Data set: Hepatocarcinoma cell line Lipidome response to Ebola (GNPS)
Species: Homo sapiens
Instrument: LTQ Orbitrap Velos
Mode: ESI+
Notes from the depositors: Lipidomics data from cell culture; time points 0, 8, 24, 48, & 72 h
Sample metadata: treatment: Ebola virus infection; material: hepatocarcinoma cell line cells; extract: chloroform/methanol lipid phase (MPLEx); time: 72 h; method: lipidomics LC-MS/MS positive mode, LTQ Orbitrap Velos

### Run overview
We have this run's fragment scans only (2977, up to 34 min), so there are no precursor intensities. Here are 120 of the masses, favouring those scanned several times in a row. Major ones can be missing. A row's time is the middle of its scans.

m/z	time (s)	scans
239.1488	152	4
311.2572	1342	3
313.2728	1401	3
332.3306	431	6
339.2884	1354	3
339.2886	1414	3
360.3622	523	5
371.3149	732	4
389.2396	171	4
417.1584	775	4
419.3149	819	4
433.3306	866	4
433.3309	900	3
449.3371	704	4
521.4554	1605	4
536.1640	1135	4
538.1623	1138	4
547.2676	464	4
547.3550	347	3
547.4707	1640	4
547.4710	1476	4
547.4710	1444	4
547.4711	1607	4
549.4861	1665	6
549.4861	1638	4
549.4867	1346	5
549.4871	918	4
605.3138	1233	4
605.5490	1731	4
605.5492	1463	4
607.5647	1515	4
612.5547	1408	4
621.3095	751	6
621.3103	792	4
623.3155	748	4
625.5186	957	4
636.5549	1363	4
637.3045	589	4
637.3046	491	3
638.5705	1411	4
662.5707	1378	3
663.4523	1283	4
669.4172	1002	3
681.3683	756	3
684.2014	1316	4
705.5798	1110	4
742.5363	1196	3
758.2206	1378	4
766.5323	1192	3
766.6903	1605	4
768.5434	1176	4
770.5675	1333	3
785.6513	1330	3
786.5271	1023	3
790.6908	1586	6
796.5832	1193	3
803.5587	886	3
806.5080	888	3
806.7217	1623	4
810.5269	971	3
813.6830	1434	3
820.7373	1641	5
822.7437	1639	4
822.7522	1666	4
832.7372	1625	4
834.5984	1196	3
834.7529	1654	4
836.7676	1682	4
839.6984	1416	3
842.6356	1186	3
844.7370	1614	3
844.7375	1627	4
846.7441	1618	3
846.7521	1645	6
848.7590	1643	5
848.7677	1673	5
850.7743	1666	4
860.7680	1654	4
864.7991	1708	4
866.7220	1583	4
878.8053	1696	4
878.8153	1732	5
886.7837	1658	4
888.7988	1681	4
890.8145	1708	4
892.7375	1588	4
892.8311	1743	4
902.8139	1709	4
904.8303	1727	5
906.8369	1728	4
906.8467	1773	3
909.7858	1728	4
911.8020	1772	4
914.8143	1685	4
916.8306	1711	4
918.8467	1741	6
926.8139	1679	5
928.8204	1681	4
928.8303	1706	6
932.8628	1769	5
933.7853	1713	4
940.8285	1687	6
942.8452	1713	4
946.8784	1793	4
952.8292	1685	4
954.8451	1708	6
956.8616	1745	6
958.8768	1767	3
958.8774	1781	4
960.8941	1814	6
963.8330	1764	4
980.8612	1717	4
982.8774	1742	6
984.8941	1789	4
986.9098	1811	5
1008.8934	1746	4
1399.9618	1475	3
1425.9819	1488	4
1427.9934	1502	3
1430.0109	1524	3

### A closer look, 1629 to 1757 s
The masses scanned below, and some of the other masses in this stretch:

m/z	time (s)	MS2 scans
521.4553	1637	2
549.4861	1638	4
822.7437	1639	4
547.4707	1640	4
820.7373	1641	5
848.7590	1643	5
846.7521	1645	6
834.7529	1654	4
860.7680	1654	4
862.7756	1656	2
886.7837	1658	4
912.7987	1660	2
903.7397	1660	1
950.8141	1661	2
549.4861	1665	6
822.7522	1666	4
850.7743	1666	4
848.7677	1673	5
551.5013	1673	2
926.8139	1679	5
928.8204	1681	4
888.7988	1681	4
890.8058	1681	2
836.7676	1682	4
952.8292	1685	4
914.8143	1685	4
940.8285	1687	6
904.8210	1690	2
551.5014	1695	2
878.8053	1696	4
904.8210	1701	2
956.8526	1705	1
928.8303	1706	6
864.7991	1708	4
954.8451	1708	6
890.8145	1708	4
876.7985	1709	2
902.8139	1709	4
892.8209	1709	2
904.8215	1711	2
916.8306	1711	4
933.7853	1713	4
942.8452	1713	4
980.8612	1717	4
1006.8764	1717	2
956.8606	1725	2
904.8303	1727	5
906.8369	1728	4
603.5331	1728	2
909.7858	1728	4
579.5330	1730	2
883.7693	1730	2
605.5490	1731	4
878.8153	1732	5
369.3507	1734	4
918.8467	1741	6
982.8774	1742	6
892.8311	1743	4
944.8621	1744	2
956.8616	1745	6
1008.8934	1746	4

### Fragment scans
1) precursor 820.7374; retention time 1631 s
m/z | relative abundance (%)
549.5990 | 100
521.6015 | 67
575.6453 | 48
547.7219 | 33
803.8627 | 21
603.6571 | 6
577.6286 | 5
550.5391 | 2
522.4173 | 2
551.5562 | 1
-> Likely formula C51H94O6 ([M+NH4]+, ion C51H98NO6+). Estimated probability 0.76.
Peak assignments: 521.6015 C37H77+; 549.5990 C38H77O+; 577.6286 C40H81O+

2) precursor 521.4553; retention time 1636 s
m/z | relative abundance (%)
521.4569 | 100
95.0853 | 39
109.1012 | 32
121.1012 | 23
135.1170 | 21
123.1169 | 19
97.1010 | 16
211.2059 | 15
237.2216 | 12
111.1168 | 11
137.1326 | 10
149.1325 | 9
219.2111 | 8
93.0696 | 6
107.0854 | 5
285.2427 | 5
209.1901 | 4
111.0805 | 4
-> Ion formula C33H61O4+; adduct and structure open. Estimated probability 1.00. Class: Glycerolipids.
Peak assignments: 93.0696 C7H9+; 95.0853 C7H11+; 97.1010 C7H13+; 107.0854 C8H11+; 109.1012 C8H13+; 111.0805 C7H11O+; 111.1168 C8H15+; 121.1012 C9H13+; 123.1169 C9H15+; 135.1170 C10H15+; 137.1326 C10H17+; 149.1325 C11H17+; 209.1901 C14H25O+; 211.2059 C14H27O+; 219.2111 C16H27+; 237.2216 C16H29O+; 285.2427 C17H33O3+; 521.4569 C33H61O4+ (precursor)

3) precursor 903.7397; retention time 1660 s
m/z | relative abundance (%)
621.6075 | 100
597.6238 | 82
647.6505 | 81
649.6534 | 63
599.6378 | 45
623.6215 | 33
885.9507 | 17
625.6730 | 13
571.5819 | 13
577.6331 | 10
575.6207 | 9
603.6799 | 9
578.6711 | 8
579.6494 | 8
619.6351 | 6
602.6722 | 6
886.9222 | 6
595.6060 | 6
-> Ion formula C57H100NaO6+; adduct and structure open. This scan alone may not settle the call.

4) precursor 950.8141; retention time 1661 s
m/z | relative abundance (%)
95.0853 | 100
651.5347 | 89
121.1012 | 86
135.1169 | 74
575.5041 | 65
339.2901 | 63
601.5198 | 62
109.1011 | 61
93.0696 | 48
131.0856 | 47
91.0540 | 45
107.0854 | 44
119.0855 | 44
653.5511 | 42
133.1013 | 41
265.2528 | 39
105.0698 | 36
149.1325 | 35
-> Level 3: TG 58:7 | C61H104O6 | [M+NH4]+.
Peak assignments: 91.0540 C7H7+; 93.0696 C7H9+; 95.0853 C7H11+; 105.0698 C8H9+; 107.0854 C8H11+; 109.1011 C8H13+; 119.0855 C9H11+; 121.1012 C9H13+; 131.0856 C10H11+; 133.1013 C10H13+; 135.1169 C10H15+; 149.1325 C11H17+; 265.2528 C18H33O+; 339.2901 C21H39O3+; 575.5041 C37H67O4+; 601.5198 C39H69O4+; 651.5347 C43H71O4+; 653.5511 C43H73O4+

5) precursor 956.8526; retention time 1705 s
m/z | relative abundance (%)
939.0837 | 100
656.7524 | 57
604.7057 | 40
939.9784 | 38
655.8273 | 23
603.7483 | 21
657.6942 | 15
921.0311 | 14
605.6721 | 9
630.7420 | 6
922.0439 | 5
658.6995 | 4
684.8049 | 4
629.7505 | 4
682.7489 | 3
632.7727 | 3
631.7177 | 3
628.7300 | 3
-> Tentative composition C61H112NO6+. What was isolated is the M+2 isotope of that ion.

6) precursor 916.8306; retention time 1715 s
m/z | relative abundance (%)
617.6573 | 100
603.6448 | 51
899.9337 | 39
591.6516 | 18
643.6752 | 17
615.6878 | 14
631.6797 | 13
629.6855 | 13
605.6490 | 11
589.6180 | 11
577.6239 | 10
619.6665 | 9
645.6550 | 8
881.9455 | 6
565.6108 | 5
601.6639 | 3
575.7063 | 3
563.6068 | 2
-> Tentative composition C58H110NO6+.
Peak assignments: 603.6448 C42H83O+; 617.6573 C43H85O+; 643.6752 C45H87O+; 645.6550 C44H85O2+

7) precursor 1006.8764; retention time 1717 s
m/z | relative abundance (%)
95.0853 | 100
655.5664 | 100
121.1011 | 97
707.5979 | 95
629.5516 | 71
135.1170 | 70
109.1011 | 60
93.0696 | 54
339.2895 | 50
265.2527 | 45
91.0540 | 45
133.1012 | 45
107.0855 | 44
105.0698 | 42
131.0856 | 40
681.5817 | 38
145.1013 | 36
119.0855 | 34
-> Ion formula C65H116NO6+; adduct and structure open. Estimated probability 0.99. Class: Glycerolipids.
Peak assignments: 91.0540 C7H7+; 93.0696 C7H9+; 95.0853 C7H11+; 105.0698 C8H9+; 107.0855 C8H11+; 109.1011 C8H13+; 119.0855 C9H11+; 121.1011 C9H13+; 131.0856 C10H11+; 133.1012 C10H13+; 135.1170 C10H15+; 145.1013 C11H13+; 265.2527 C18H33O+; 339.2895 C21H39O3+; 629.5516 C41H73O4+; 655.5664 C43H75O4+; 681.5817 C45H77O4+; 707.5979 C47H79O4+

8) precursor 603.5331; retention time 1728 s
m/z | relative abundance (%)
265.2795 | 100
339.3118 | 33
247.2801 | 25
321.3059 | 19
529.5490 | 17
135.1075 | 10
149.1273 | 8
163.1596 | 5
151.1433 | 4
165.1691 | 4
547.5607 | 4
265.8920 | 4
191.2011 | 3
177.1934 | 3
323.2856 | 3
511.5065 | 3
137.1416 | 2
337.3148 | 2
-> Tentative composition C39H71O4+. Much of the strong signal is not assigned to this ion.

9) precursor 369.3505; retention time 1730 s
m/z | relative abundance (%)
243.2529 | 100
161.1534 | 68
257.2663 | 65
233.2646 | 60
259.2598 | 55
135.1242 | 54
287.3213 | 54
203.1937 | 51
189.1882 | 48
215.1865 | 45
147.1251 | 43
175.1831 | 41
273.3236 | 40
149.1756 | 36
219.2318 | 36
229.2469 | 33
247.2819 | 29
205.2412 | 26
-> Tentative composition C27H45+. This scan alone may not settle the call. Much of the strong signal is not assigned to this ion.

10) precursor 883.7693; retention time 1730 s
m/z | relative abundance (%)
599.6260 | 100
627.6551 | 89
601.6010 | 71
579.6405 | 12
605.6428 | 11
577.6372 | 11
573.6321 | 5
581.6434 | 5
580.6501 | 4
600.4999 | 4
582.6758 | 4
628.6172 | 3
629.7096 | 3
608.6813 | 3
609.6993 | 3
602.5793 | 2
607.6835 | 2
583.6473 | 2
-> Ion formula C55H104NaO6+; adduct and structure open. This scan alone may not settle the call.

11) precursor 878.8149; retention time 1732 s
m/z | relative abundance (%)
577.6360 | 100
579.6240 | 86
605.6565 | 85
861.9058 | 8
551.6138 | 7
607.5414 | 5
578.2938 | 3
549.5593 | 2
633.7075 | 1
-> Ion formula C55H108NO6+; adduct and structure open. This scan alone may not settle the call.

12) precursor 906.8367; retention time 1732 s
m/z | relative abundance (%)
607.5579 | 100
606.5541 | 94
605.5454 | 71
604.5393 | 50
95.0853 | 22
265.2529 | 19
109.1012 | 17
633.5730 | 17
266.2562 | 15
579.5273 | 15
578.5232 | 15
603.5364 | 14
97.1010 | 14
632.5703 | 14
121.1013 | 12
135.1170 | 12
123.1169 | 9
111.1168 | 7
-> Tentative composition C57H110NO6+. What was isolated is the M+2 isotope of that ion.

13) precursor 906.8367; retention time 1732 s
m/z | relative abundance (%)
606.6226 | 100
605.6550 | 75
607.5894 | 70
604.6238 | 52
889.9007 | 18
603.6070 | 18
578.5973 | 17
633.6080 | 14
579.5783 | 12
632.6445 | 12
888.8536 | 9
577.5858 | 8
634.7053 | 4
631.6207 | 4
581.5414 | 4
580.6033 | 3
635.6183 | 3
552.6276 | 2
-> Tentative composition C57H110NO6+. What was isolated is the M+2 isotope of that ion.

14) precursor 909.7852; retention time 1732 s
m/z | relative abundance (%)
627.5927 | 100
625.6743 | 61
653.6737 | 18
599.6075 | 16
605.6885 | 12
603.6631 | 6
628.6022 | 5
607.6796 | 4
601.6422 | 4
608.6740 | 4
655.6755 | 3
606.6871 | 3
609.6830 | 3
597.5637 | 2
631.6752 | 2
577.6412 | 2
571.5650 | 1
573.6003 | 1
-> Ion formula C57H106NaO6+; adduct and structure open. This scan alone may not settle the call.

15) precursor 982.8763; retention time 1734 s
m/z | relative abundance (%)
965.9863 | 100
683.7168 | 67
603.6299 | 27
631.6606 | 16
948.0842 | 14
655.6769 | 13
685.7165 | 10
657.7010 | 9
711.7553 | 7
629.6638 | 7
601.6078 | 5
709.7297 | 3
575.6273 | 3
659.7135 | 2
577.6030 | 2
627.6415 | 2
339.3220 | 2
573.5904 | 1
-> Tentative composition C63H116NO6+.

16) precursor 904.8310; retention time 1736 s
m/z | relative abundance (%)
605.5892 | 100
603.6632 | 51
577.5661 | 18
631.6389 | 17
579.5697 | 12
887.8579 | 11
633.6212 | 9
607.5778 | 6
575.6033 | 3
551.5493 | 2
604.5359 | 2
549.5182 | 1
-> Tentative composition C57H110NO6+.
Peak assignments: 579.5697 C38H75O3+; 605.5892 C40H77O3+; 631.6389 C43H83O2+

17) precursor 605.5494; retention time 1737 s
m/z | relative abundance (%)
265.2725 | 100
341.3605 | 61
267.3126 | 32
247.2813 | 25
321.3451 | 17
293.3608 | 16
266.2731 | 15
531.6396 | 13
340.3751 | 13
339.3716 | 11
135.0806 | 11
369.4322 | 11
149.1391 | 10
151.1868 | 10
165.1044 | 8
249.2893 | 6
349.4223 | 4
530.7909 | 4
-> Tentative composition C39H73O4+. This scan alone may not settle the call.

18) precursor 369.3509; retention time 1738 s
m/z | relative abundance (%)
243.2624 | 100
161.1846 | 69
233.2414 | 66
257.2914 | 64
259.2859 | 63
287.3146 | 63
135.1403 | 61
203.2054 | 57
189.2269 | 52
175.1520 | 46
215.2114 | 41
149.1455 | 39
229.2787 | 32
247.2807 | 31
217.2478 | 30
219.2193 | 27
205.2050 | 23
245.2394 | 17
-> Tentative composition C27H45+. This scan alone may not settle the call. Much of the strong signal is not assigned to this ion.

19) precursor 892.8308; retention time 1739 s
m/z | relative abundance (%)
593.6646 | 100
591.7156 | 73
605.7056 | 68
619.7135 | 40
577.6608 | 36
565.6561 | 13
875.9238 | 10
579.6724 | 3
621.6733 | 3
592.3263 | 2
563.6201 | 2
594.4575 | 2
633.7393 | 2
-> Tentative composition C56H110NO6+.

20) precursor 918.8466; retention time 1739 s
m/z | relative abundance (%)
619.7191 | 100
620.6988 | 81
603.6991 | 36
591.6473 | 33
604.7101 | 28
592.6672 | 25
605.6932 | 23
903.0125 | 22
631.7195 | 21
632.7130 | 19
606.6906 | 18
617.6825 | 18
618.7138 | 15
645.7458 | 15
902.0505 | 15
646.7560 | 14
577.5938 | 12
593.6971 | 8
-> Tentative composition C58H112NO6+.

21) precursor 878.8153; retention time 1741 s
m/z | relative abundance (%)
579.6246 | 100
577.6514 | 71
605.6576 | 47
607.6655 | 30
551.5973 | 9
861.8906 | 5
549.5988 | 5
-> Tentative composition C55H108NO6+.

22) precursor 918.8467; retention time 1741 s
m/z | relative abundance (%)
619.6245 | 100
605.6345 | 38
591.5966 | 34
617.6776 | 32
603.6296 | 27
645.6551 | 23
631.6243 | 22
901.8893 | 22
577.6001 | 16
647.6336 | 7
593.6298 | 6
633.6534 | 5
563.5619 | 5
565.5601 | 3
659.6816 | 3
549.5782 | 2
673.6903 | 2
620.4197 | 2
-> Ion formula C58H112NO6+; adduct and structure open. Estimated probability 0.97. Class: Glycerolipids. This scan alone may not settle the call.
Peak assignments: 633.6534 C43H85O2+; 645.6551 C44H85O2+; 647.6336 C43H83O3+

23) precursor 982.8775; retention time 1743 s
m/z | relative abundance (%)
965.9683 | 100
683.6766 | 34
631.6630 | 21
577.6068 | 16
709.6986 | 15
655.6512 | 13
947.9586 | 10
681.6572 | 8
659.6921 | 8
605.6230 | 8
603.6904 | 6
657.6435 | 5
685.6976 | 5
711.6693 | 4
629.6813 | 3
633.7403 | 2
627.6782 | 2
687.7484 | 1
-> Tentative composition C63H116NO6+. Much of the strong signal is not assigned to this ion.

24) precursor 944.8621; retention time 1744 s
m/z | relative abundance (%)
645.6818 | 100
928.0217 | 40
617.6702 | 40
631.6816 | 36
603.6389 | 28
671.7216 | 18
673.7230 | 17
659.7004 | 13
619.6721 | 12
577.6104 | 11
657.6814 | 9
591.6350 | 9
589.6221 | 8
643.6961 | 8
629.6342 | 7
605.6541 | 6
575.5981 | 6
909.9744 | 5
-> Ion formula C60H114NO6+; adduct and structure open. This scan alone may not settle the call.

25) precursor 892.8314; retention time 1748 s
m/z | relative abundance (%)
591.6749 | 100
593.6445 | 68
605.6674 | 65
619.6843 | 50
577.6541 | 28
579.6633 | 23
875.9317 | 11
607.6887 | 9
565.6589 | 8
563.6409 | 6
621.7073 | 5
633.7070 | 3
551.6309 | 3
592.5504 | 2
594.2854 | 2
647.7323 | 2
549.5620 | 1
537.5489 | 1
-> Tentative composition C56H110NO6+. This scan alone may not settle the call.

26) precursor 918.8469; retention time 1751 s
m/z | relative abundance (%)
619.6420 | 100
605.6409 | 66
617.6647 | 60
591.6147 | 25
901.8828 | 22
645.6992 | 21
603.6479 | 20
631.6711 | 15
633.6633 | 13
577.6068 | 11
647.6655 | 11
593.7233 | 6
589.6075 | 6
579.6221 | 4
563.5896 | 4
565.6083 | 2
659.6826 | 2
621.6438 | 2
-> Tentative composition C58H112NO6+.

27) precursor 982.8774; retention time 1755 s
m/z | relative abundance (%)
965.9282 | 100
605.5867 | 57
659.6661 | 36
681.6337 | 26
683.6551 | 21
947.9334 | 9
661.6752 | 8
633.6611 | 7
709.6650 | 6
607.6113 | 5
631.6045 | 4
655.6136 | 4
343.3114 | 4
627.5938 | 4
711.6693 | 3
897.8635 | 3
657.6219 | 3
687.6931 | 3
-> Tentative composition C63H116NO6+.

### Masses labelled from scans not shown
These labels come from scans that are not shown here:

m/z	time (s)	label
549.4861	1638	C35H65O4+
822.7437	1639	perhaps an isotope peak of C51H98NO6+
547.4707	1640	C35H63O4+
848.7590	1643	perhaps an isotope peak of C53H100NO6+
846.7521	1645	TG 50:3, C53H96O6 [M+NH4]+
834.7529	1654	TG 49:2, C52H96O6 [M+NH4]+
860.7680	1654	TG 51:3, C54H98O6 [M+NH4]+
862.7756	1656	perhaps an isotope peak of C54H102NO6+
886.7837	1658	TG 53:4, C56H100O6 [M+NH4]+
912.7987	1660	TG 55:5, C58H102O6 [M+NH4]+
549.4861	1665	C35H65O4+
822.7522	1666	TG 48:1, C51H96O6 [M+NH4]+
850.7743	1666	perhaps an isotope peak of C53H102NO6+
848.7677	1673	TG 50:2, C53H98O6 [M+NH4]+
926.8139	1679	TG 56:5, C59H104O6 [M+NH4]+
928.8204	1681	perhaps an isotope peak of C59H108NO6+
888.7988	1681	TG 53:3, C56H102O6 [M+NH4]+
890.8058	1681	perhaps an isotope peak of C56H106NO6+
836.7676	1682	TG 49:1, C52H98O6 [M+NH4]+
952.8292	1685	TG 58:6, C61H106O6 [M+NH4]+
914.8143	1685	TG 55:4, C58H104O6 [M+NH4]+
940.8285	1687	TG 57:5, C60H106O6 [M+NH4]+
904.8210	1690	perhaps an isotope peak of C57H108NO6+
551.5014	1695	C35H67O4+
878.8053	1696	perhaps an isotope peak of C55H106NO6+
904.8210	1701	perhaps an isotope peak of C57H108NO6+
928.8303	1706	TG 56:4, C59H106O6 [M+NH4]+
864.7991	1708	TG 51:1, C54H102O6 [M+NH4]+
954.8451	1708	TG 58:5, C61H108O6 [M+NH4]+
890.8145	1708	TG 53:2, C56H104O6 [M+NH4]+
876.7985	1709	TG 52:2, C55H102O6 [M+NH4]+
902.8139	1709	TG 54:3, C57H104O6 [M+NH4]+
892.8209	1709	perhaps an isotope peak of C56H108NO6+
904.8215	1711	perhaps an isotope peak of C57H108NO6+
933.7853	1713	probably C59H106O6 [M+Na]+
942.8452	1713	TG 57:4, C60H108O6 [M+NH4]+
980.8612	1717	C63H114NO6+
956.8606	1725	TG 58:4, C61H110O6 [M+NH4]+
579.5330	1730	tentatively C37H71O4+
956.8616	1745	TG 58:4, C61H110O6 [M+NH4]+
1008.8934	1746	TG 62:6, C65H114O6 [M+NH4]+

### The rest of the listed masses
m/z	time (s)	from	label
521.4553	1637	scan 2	C33H61O4+
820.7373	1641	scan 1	probably C51H94O6 [M+NH4]+
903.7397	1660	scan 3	probably C57H100NaO6+
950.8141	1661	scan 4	TG 58:7, C61H104O6 [M+NH4]+
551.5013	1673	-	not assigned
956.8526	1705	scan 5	perhaps an isotope peak of C61H112NO6+
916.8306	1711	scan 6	tentatively C58H110NO6+
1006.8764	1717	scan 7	C65H116NO6+
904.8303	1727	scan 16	tentatively C57H110NO6+
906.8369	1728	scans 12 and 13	perhaps an isotope peak of C57H110NO6+
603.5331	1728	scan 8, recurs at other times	tentatively C39H71O4+ (the spectrum may be mixed) (perhaps background, or a peak's tail)
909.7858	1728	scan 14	probably C57H106NaO6+
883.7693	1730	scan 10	probably C55H104NaO6+
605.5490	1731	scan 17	tentatively C39H73O4+
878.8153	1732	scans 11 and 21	probably C55H108NO6+
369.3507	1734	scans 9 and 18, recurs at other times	tentatively C27H45+ (the spectrum may be mixed) (perhaps background, or a peak's tail)
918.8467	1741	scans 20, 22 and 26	tentatively C58H112NO6+
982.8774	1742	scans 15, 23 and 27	tentatively C63H116NO6+
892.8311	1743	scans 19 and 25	tentatively C56H110NO6+
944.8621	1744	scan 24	probably C60H114NO6+